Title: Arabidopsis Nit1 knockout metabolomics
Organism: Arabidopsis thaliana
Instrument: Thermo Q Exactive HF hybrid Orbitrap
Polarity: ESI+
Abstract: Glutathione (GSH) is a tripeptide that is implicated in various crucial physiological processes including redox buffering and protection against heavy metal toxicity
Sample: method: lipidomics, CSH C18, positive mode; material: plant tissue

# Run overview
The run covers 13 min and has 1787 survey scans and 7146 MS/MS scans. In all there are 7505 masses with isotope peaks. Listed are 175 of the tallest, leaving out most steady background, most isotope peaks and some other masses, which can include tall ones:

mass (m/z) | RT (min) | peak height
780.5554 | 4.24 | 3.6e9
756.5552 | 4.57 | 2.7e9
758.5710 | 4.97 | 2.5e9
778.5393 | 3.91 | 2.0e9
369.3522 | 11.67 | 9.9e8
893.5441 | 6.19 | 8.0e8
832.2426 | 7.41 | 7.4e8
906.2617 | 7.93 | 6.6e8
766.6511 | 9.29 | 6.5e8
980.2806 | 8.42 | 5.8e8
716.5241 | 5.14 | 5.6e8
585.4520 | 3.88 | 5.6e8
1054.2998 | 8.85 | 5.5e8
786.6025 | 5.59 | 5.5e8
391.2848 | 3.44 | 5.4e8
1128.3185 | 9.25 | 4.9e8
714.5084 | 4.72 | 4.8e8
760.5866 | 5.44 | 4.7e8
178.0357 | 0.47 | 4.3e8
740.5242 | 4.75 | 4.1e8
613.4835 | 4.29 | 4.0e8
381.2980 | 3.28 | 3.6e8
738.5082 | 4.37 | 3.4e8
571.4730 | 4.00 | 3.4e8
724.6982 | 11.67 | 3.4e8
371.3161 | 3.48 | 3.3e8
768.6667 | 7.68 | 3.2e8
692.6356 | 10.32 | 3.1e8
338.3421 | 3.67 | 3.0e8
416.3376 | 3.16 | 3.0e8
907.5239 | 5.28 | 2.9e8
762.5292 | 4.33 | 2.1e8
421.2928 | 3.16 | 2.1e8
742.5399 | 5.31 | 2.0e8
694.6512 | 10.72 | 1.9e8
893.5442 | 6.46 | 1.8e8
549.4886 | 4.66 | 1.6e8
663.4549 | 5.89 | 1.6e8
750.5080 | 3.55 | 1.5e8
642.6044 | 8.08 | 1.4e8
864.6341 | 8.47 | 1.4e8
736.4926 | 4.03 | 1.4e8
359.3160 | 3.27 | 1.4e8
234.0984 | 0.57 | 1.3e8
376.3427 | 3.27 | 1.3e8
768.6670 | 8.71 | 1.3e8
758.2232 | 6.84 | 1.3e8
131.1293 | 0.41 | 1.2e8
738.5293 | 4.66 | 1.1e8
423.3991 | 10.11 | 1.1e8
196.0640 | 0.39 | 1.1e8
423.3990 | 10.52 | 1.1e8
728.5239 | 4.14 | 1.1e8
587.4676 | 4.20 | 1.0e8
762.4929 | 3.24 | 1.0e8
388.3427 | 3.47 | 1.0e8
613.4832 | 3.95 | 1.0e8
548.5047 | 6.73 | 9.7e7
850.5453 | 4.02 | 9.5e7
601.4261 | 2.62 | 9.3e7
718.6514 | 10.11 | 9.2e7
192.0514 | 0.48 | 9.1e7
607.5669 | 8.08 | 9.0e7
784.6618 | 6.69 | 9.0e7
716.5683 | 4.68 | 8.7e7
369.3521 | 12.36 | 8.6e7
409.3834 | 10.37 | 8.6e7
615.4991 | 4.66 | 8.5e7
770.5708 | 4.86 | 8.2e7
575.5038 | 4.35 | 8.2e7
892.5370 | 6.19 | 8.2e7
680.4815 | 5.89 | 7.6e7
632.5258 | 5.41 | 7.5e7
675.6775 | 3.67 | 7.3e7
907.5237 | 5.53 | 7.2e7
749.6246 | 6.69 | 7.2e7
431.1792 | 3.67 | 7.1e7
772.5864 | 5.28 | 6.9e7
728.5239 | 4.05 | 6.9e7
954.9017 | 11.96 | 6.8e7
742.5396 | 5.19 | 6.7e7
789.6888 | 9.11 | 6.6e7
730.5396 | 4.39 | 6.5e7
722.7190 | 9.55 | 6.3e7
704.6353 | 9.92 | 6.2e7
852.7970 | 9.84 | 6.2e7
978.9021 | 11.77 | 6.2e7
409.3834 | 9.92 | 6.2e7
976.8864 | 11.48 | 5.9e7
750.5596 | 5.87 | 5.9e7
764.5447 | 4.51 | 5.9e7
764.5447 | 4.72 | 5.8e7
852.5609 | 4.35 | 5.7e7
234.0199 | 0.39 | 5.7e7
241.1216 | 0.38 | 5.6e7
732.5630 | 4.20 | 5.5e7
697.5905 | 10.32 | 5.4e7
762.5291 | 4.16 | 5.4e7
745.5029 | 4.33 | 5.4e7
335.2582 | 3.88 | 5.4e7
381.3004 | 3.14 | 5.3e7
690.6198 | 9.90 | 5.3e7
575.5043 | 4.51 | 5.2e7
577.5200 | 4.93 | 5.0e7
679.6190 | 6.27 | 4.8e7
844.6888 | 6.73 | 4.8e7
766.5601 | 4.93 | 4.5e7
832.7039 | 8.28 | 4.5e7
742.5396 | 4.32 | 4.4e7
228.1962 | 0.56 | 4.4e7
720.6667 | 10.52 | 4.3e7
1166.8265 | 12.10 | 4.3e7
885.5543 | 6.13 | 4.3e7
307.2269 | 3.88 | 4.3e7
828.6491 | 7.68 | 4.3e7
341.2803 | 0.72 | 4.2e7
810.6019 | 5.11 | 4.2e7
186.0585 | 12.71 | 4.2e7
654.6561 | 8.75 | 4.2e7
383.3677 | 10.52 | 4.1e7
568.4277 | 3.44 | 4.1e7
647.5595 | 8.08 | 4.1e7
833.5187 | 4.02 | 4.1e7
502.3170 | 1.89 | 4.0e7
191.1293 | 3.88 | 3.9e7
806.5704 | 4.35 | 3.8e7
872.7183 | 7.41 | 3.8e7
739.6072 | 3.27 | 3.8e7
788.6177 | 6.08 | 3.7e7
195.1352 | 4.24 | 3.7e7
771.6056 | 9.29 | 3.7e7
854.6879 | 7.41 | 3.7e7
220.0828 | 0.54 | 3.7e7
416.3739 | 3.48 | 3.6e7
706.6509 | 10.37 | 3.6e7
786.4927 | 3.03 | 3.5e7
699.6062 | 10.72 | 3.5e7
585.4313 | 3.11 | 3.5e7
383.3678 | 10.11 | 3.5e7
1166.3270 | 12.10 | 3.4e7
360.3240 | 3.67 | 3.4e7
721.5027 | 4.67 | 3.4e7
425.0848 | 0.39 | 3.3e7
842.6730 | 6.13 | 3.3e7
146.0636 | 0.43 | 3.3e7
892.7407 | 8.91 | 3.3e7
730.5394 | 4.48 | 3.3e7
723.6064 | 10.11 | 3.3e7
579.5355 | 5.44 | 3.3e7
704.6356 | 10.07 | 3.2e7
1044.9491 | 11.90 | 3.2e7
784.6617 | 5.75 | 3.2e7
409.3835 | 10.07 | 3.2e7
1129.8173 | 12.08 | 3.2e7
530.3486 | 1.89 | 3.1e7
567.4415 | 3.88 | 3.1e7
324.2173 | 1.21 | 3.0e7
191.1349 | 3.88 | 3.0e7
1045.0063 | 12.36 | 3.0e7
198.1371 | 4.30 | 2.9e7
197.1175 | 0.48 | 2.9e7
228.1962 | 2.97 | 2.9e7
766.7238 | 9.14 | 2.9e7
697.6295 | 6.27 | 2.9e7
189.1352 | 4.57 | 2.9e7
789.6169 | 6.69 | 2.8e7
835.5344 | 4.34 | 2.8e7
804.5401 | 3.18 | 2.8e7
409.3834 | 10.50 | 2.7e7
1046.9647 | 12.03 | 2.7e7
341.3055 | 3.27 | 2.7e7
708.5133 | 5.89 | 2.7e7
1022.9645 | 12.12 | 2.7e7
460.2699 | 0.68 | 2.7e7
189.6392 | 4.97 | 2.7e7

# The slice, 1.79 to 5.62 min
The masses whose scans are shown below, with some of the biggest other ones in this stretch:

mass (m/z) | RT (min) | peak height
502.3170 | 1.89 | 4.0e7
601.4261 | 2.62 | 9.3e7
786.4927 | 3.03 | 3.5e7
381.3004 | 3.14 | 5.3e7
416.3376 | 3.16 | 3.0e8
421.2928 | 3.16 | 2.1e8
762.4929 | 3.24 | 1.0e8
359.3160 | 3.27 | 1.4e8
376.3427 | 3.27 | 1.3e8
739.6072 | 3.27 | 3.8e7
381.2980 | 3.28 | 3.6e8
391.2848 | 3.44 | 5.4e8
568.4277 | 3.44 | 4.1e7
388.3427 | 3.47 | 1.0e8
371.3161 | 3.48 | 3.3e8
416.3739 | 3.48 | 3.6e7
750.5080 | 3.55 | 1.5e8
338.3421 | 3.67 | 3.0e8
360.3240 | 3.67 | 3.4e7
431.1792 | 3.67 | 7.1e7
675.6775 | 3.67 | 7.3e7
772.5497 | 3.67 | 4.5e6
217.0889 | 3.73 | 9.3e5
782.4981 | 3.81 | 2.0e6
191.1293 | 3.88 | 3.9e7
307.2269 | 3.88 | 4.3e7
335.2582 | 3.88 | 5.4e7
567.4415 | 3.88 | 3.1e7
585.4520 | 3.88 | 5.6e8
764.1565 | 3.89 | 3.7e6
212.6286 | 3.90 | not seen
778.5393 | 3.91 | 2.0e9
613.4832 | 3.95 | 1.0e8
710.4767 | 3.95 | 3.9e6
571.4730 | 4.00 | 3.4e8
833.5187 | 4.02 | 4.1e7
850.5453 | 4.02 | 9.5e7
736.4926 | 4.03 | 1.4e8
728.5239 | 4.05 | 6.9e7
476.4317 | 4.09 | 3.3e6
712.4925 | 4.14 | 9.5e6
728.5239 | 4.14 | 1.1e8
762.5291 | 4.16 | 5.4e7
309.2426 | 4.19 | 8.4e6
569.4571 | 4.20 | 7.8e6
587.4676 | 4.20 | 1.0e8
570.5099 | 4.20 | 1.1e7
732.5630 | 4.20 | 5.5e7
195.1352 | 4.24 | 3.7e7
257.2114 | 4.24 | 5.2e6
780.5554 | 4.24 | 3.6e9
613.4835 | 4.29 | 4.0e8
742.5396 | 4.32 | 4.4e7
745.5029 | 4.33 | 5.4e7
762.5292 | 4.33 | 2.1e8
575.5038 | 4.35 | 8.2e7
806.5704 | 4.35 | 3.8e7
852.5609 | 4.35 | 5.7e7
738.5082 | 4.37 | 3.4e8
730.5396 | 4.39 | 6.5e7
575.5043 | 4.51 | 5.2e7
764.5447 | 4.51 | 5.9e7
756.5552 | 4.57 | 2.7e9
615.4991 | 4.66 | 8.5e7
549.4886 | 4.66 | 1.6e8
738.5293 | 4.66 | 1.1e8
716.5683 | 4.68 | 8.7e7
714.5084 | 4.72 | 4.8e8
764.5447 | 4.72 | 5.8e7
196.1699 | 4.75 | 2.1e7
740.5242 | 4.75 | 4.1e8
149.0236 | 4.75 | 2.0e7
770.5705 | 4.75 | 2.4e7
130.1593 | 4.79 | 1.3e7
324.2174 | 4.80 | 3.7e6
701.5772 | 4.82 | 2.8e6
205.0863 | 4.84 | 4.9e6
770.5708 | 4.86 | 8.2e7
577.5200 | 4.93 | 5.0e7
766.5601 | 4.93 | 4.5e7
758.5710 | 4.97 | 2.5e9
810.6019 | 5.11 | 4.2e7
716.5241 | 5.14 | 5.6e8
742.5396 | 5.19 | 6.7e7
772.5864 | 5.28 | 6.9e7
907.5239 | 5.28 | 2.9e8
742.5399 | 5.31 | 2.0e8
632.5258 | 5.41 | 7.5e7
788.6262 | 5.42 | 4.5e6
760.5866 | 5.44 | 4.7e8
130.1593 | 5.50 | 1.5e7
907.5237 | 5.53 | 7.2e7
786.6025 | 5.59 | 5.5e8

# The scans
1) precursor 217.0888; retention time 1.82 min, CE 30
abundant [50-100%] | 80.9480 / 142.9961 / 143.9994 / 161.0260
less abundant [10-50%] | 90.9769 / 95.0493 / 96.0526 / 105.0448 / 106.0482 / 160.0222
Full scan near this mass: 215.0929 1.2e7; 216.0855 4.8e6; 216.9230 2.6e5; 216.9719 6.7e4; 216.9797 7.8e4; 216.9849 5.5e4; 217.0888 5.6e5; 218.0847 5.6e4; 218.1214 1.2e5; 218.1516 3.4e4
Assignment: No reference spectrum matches. Formula: undetermined. Neutral losses: C4H8 to 161.0260. Low-mass fragments fit 95.0493 C6H7O+.

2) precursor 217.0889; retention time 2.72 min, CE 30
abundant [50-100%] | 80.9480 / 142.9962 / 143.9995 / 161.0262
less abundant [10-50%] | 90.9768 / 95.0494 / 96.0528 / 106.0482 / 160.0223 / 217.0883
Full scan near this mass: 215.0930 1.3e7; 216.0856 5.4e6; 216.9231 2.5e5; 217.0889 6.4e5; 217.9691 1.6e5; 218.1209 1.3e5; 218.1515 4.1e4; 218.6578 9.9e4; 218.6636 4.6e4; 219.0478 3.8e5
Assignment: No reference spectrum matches. Formula: undetermined. Neutral losses: C4H8 to 161.0262. Low-mass fragments fit 95.0494 C6H7O+.

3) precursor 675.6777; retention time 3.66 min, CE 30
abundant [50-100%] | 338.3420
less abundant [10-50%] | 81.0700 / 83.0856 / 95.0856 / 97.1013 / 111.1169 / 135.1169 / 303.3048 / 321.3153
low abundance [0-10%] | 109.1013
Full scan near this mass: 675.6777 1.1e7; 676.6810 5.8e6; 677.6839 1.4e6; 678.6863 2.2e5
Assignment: Fragments: 338.3420 C22H44NO+, 321.3153 C22H41O+, 97.1013 C7H13+, 83.0856 C6H11+. Composition C44H87N2O2+; not identified further. Likely class: Fatty Acyls.

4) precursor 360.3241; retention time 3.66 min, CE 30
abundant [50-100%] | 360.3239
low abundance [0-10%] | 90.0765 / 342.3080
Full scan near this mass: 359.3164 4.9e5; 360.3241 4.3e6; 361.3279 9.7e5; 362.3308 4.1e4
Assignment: Composition C22H43NNaO+; not identified further. Another ion of the same compound would help confirm this.

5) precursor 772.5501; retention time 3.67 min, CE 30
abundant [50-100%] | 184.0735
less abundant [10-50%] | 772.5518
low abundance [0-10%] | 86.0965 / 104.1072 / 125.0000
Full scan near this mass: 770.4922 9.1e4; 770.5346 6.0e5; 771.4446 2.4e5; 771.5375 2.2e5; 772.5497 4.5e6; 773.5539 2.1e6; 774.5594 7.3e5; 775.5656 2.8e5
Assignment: Peaks explained: 184.0735 C5H15NO4P+, 86.0965 C5H12N+. Probably PC 34:3;O, C42H78NO9P, as [M+H]+.

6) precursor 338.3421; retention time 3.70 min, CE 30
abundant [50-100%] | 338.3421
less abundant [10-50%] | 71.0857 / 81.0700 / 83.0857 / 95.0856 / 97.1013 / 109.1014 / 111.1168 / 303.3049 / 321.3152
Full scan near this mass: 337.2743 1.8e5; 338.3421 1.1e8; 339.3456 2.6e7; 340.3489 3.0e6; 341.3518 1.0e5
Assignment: Appears at about the same time as scan 4, and together they fit one molecule, C22H43NO, as [M+Na]+ there and [M+H]+ here. So this ion is probably C22H44NO+.

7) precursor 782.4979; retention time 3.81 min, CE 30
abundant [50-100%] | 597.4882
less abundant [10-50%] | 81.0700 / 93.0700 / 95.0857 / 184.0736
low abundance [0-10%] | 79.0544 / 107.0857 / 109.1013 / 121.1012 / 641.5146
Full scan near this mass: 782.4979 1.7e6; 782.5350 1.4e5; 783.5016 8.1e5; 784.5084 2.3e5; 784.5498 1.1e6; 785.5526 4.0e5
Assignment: Peaks explained: 597.4882 C39H65O4+, 81.0700 C6H9+. Fragments are those of a phosphatidylserine. Mass fits PS 36:5, C42H72NO10P, as [M+H]+. Sum composition; the individual chains are not resolved.

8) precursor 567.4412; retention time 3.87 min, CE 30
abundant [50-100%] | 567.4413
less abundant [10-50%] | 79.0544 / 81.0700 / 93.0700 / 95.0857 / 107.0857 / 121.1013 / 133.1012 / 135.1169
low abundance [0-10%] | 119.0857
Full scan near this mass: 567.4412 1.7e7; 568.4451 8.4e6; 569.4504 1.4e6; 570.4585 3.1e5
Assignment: Assigned ions: 93.0700 C7H9+, 81.0700 C6H9+, 79.0544 C6H7+. Best ion formula, uncertain: C37H59O4+.

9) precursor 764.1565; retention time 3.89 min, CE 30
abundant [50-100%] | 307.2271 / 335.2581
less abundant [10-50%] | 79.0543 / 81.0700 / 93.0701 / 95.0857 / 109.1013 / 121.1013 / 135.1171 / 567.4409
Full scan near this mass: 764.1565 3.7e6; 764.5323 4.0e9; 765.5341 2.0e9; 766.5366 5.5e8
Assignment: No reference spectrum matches. Formula: undetermined. Low-mass fragments fit 135.1171 C10H15+, 95.0857 C7H11+, 93.0701 C7H9+, 81.0700 C6H9+, 79.0543 C6H7+. The spectrum may be mixed.

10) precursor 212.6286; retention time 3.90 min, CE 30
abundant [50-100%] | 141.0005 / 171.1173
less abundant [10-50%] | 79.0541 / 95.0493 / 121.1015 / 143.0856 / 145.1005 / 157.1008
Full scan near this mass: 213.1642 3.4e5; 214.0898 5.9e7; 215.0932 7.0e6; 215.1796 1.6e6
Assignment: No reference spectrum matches. Formula: undetermined.

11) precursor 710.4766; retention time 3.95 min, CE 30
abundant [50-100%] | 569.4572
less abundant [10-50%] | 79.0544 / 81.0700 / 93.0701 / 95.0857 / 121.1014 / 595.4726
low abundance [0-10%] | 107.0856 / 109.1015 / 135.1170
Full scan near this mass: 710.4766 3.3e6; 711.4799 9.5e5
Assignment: Assigned product ions: 569.4572 C37H61O4+, 93.0701 C7H9+, 81.0700 C6H9+. PE 34:5, C39H68NO8P, [M+H]+; phosphatidylethanolamine by its class-specific fragments.

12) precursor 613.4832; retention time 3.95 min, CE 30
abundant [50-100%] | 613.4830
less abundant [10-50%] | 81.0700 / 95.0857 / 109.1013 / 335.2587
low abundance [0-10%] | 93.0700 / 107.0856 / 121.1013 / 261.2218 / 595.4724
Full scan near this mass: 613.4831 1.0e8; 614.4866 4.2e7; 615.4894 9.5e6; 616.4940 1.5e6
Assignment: Peaks explained: 335.2587 C21H35O3+, 109.1013 C8H13+, 95.0857 C7H11+, 81.0700 C6H9+. Composition C39H65O5+; not identified further.

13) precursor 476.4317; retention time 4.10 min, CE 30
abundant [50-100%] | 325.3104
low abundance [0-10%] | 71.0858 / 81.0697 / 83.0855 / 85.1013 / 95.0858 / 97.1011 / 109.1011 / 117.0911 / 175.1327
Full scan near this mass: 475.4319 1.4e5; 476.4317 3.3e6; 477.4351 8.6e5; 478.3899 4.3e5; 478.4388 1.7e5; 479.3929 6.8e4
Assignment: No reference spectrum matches. Ranked ion formulas (unconfirmed): C27H58NO5+, score 0.65. Top candidate: [M+NH4]+ of C27H54O5. Low-mass fragments fit 117.0911 C6H13O2+.

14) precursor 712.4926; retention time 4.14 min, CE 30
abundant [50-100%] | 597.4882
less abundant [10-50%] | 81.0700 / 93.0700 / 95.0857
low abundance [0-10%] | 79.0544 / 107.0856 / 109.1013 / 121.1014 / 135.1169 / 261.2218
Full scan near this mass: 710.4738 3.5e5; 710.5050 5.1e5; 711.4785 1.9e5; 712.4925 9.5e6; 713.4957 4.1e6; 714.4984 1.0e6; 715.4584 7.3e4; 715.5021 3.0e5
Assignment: Assigned ions: 95.0857 C7H11+, 81.0700 C6H9+. Composition C39H71NO8P+; not identified further.

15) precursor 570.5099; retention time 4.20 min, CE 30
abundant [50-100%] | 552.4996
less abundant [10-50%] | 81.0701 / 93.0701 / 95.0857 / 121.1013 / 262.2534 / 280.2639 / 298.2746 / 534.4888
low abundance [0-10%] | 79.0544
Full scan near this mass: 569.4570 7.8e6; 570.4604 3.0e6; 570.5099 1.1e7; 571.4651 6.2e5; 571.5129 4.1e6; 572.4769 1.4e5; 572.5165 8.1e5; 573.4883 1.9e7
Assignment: Assigned product ions: 552.4996 C34H66NO4+, 262.2534 C18H32N+. Composition C34H68NO5+; not identified further.

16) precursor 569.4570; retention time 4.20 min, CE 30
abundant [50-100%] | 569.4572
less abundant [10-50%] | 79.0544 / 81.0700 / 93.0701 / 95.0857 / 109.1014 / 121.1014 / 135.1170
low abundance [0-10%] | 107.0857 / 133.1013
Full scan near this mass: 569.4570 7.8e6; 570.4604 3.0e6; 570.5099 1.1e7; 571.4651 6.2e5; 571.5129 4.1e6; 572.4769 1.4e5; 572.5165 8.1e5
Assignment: Assigned ions: 135.1170 C10H15+, 109.1014 C8H13+, 95.0857 C7H11+, 93.0701 C7H9+, 81.0700 C6H9+, 79.0544 C6H7+. Composition C37H61O4+; not identified further. Likely class: Glycerolipids.

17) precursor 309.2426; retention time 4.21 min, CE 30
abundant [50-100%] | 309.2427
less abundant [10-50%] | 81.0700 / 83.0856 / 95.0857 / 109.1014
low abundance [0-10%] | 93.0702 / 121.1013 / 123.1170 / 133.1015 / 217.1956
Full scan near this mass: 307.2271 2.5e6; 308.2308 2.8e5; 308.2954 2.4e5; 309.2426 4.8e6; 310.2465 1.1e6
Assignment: Assigned ions: 109.1014 C8H13+, 95.0857 C7H11+, 83.0856 C6H11+, 81.0700 C6H9+. Composition C19H33O3+; not identified further.

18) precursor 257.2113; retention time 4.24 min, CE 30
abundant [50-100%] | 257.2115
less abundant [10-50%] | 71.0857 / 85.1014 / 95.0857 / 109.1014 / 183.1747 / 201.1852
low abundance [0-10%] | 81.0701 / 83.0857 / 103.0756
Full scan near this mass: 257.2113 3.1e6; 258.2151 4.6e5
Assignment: Peaks explained: 201.1852 C12H25O2+, 183.1747 C12H23O+, 109.1014 C8H13+, 95.0857 C7H11+, 85.1014 C6H13+, 71.0857 C5H11+. Composition C15H29O3+; not identified further.

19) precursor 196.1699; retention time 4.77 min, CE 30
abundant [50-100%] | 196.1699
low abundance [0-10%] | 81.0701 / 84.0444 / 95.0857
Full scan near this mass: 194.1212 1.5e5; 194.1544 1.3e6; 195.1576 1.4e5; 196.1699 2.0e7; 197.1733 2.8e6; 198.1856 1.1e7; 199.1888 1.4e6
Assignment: Assigned product ions: 95.0857 C7H11+, 84.0444 C4H6NO+, 81.0701 C6H9+. Composition C12H22NO+; not identified further.

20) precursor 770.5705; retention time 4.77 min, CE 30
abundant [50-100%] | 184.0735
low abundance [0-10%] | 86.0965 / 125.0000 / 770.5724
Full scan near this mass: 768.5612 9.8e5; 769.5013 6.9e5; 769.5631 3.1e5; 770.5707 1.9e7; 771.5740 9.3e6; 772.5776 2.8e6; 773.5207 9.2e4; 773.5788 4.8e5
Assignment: Fragment formulas: 184.0735 C5H15NO4P+, 125.0000 C2H6O4P+, 86.0965 C5H12N+. Ion C43H81NO8P+, likely [M+H]+ of C43H80NO8P; structure open.

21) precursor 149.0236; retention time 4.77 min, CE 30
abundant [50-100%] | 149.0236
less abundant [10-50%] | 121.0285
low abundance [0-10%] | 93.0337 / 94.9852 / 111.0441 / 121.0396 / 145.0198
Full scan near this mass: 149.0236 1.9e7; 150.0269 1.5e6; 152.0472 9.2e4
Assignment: Assigned product ions: 121.0285 C7H5O2+, 93.0337 C6H5O+. Composition C8H5O3+; not identified further.

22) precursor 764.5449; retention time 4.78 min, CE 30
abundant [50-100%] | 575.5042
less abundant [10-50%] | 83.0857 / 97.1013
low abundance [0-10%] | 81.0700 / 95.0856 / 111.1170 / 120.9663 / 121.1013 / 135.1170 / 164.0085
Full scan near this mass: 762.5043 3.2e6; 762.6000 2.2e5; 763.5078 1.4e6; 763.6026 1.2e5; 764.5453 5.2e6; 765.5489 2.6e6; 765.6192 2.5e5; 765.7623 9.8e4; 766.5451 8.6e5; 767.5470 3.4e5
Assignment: Fragments: 575.5042 C37H67O4+, 111.1170 C8H15+, 97.1013 C7H13+, 95.0856 C7H11+, 83.0857 C6H11+, 81.0700 C6H9+. phosphatidylglycerol (or its isomer BMP); PG 34:2; C40H75O10P; [M+NH4]+.

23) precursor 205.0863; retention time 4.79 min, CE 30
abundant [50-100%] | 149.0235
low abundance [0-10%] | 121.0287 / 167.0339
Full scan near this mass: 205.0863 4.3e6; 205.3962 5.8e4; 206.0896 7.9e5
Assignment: Composition C12H13O3+; not identified further. May be an in-source fragment.

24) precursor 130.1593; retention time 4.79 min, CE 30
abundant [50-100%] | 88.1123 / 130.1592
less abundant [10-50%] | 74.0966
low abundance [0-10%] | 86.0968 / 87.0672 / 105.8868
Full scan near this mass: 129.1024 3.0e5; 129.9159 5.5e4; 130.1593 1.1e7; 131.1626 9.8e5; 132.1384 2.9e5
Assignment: Fragment formulas: 88.1123 C5H14N+, 74.0966 C4H12N+. Composition C8H20N+; not identified further.

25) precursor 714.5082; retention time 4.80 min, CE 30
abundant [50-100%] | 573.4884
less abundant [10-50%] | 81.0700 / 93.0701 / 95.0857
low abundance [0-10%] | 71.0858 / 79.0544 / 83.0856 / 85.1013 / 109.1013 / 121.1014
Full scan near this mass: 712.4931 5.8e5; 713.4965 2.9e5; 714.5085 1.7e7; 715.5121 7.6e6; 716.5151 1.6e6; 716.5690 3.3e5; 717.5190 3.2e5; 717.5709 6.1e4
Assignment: [M+H]+ of PE 34:3, C39H72NO8P (rule-based lipid annotation).

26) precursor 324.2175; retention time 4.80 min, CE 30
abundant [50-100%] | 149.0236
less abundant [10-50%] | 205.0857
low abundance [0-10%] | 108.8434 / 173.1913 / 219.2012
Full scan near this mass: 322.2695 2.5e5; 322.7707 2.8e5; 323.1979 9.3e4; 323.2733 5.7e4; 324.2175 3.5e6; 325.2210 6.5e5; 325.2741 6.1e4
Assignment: Composition C18H30NO4+; not identified further. May be an in-source fragment.

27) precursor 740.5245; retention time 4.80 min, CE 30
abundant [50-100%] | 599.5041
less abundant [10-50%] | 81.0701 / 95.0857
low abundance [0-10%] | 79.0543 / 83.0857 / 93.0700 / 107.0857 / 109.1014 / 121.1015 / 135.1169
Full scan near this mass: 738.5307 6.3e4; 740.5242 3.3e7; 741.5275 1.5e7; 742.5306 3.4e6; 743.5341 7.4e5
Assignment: Peaks explained: 599.5041 C39H67O4+, 81.0701 C6H9+. [M+H]+ of PE 36:4, C41H74NO8P (rule-based lipid annotation).

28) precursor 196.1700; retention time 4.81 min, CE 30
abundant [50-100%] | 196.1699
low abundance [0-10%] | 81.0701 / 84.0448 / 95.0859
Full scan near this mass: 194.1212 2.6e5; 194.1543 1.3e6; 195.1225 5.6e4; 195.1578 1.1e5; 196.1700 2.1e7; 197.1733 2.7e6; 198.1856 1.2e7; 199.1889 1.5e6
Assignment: Fragment formulas: 84.0448 C4H6NO+, 81.0701 C6H9+. Composition C12H22NO+; not identified further.

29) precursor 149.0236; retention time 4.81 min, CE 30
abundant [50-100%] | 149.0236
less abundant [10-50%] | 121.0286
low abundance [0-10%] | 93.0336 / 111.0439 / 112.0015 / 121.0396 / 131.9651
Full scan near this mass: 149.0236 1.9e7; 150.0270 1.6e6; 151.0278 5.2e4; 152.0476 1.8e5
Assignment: Peaks explained: 121.0286 C7H5O2+, 93.0336 C6H5O+. Composition C8H5O3+; not identified further.

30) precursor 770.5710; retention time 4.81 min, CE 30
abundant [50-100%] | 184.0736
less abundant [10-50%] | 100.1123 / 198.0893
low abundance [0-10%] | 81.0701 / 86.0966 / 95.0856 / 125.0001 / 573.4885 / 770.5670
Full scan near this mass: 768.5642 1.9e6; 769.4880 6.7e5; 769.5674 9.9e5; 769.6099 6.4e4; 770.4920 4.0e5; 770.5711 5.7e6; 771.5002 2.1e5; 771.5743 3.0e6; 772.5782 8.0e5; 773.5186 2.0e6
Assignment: Fragment formulas: 573.4885 C37H65O4+, 198.0893 C6H17NO4P+, 184.0736 C5H15NO4P+, 125.0001 C2H6O4P+, 100.1123 C6H14N+, 86.0966 C5H12N+. Composition C43H81NO8P+; not identified further. Likely class: Glycerophospholipids.

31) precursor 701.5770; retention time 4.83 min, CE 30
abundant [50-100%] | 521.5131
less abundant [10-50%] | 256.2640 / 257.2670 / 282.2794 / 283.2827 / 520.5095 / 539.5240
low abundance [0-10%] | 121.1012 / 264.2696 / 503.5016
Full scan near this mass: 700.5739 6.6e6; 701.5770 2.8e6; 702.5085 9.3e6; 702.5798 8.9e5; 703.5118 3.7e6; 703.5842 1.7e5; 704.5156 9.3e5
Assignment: Composition C40H78NO8+; not identified further. What was isolated is the M+1 isotope of that ion.

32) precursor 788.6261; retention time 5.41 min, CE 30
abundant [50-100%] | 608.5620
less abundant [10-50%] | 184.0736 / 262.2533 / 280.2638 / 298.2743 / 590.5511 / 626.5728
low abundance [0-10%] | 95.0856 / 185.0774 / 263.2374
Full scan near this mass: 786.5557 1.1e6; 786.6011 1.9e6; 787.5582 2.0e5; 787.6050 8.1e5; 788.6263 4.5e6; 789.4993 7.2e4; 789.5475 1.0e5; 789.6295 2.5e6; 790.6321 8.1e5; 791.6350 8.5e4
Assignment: Fragments: 626.5728 C38H76NO5+, 608.5620 C38H74NO4+, 280.2638 C18H34NO+, 262.2533 C18H32N+. Tentatively the lipid HexCer 38:1;O4 (C44H85NO10, [M+H]+).

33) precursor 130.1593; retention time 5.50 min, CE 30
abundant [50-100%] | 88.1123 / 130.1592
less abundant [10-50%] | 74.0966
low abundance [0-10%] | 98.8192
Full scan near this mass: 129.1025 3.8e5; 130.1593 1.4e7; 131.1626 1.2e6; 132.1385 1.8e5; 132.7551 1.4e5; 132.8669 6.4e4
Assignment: Fragment formulas: 88.1123 C5H14N+, 74.0966 C4H12N+. Composition C8H20N+; not identified further. Likely class: Organonitrogen compounds.

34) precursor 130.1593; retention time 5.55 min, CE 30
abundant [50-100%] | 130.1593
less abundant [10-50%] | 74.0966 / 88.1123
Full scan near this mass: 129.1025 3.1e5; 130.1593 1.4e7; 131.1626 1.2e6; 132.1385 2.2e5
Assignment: Composition C8H20N+; not identified further. Likely class: Organonitrogen compounds.

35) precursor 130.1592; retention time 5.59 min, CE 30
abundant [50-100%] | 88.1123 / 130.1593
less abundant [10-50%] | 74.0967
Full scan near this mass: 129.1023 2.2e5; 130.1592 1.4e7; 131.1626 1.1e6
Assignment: Fragment formulas: 88.1123 C5H14N+, 74.0967 C4H12N+. Composition C8H20N+; not identified further.

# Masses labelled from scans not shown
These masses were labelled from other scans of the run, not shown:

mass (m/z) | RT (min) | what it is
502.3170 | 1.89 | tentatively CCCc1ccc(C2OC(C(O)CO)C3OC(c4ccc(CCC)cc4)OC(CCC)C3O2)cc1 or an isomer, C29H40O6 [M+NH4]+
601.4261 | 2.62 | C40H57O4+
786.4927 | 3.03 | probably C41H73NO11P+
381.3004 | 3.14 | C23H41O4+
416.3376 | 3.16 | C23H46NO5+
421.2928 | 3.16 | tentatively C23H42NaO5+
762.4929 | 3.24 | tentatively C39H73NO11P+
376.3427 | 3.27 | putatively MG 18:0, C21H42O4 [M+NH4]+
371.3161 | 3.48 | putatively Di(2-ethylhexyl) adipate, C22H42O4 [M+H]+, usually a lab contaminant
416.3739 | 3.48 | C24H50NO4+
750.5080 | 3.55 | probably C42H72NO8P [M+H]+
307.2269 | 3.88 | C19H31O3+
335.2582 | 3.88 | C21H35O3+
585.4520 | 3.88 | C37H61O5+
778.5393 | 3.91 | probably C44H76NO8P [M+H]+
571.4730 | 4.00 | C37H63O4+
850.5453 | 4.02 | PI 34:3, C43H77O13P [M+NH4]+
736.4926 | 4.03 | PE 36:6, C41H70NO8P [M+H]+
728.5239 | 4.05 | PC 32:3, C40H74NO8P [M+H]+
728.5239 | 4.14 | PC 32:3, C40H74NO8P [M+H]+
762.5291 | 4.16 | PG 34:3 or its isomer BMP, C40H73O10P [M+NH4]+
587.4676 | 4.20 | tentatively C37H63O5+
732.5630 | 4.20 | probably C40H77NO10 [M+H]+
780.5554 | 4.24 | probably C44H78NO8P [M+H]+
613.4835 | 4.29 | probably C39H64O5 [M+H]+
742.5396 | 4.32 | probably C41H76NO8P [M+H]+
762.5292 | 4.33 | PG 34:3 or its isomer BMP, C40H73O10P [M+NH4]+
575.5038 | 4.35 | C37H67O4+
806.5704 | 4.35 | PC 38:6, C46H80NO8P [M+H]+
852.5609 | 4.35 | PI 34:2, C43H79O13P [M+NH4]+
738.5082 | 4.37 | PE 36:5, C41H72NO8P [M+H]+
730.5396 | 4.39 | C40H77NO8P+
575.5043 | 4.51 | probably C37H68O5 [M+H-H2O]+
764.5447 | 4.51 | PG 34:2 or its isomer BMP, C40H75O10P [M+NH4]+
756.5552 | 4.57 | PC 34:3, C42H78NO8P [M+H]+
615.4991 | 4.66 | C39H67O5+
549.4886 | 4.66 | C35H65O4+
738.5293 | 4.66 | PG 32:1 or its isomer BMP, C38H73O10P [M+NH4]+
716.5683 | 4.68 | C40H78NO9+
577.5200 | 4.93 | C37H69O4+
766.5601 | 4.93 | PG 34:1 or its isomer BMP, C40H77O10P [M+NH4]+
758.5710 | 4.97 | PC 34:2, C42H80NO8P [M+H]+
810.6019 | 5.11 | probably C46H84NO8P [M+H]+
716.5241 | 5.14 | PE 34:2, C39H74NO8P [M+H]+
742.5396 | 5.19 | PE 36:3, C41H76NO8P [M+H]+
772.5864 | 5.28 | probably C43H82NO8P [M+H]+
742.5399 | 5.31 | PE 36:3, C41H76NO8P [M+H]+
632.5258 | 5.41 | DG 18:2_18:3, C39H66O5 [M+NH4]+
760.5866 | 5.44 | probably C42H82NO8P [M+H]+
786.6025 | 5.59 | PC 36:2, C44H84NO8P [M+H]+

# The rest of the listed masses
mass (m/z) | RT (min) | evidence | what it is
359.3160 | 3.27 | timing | probably [M+H]+ of the molecule that gives 376.3427 (putatively MG 18:0)
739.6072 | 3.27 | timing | probably [2M+Na]+ of the molecule that gives 376.3427 (putatively MG 18:0)
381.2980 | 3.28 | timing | probably [M+Na]+ of the molecule that gives 376.3427 (putatively MG 18:0)
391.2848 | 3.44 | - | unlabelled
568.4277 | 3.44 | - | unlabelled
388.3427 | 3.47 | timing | probably [M+NH4]+ of the molecule that gives 371.3161 (putatively Di(2-ethylhexyl) adipate), usually a lab contaminant
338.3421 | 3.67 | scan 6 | C22H44NO+, which with 360.3240 and 675.6775 fits [M+H]+ of C22H43NO
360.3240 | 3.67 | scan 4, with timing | probably [M+Na]+ of the molecule that gives 338.3421 (C22H43NO)
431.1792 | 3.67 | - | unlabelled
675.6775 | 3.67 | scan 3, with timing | probably [2M+H]+ of the molecule that gives 338.3421 (C22H43NO)
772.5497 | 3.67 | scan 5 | likely PC 34:3;O, C42H78NO9P [M+H]+
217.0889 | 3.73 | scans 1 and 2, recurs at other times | unlabelled (perhaps background, or a peak's tail)
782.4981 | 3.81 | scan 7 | PS 36:5, C42H72NO10P [M+H]+
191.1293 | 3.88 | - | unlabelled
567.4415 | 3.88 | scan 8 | tentatively C37H59O4+
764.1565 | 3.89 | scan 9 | unlabelled
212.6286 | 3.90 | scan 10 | unlabelled
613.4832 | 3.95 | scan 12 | C39H65O5+
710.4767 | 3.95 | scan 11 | PE 34:5, C39H68NO8P [M+H]+
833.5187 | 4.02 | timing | probably [M+H]+ of the molecule that gives 850.5453 (PI 34:3)
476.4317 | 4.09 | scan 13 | unlabelled
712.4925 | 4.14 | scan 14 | C39H71NO8P+
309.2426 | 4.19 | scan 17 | C19H33O3+
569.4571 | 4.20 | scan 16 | C37H61O4+
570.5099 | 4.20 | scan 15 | C34H68NO5+
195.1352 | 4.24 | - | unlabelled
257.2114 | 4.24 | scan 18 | C15H29O3+
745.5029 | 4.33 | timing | probably [M+H]+ of the molecule that gives 762.5292 (PG 34:3 or its isomer BMP)
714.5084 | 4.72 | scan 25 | PE 34:3, C39H72NO8P [M+H]+
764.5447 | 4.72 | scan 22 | PG 34:2 or its isomer BMP, C40H75O10P [M+NH4]+
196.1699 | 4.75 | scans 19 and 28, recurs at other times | C12H22NO+ (perhaps background, or a peak's tail)
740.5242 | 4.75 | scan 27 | PE 36:4, C41H74NO8P [M+H]+
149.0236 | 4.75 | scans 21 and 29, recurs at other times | C8H5O3+ (perhaps background, or a peak's tail)
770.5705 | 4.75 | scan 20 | probably C43H80NO8P [M+H]+
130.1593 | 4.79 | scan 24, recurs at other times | C8H20N+ (perhaps background, or a peak's tail)
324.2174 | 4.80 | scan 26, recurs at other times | C18H30NO4+ (perhaps background, or a peak's tail)
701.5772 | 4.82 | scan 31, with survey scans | probably an isotope peak of 700.5739
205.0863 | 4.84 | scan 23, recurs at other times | C12H13O3+ (perhaps background, or a peak's tail)
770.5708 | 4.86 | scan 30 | C43H81NO8P+
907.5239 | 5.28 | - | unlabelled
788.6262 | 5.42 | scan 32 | tentatively HexCer 38:1;O4, C44H85NO10 [M+H]+
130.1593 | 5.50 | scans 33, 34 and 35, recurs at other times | C8H20N+ (perhaps background, or a peak's tail)
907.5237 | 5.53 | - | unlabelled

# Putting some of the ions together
- At 3.27 min, 4 masses probably come from one molecule, putatively MG 18:0 (C21H42O4): 376.3427 [M+NH4]+, 359.3160 [M+H]+, 381.2980 [M+Na]+ and 739.6072 [2M+Na]+.
- At 3.48 min, 2 masses probably come from one molecule, putatively Di(2-ethylhexyl) adipate (C22H42O4), usually a lab contaminant: 371.3161 [M+H]+ and 388.3427 [M+NH4]+.
- At 3.67 min, 3 masses probably come from one molecule, C22H43NO: 338.3421 [M+H]+, 360.3240 [M+Na]+ and 675.6775 [2M+H]+.
- At 4.02 min, 2 masses probably come from one molecule, PI 34:3 (C43H77O13P): 850.5453 [M+NH4]+ and 833.5187 [M+H]+.
- At 4.33 min, 2 masses probably come from one molecule, PG 34:3 or its isomer BMP (C40H73O10P): 762.5292 [M+NH4]+ and 745.5029 [M+H]+.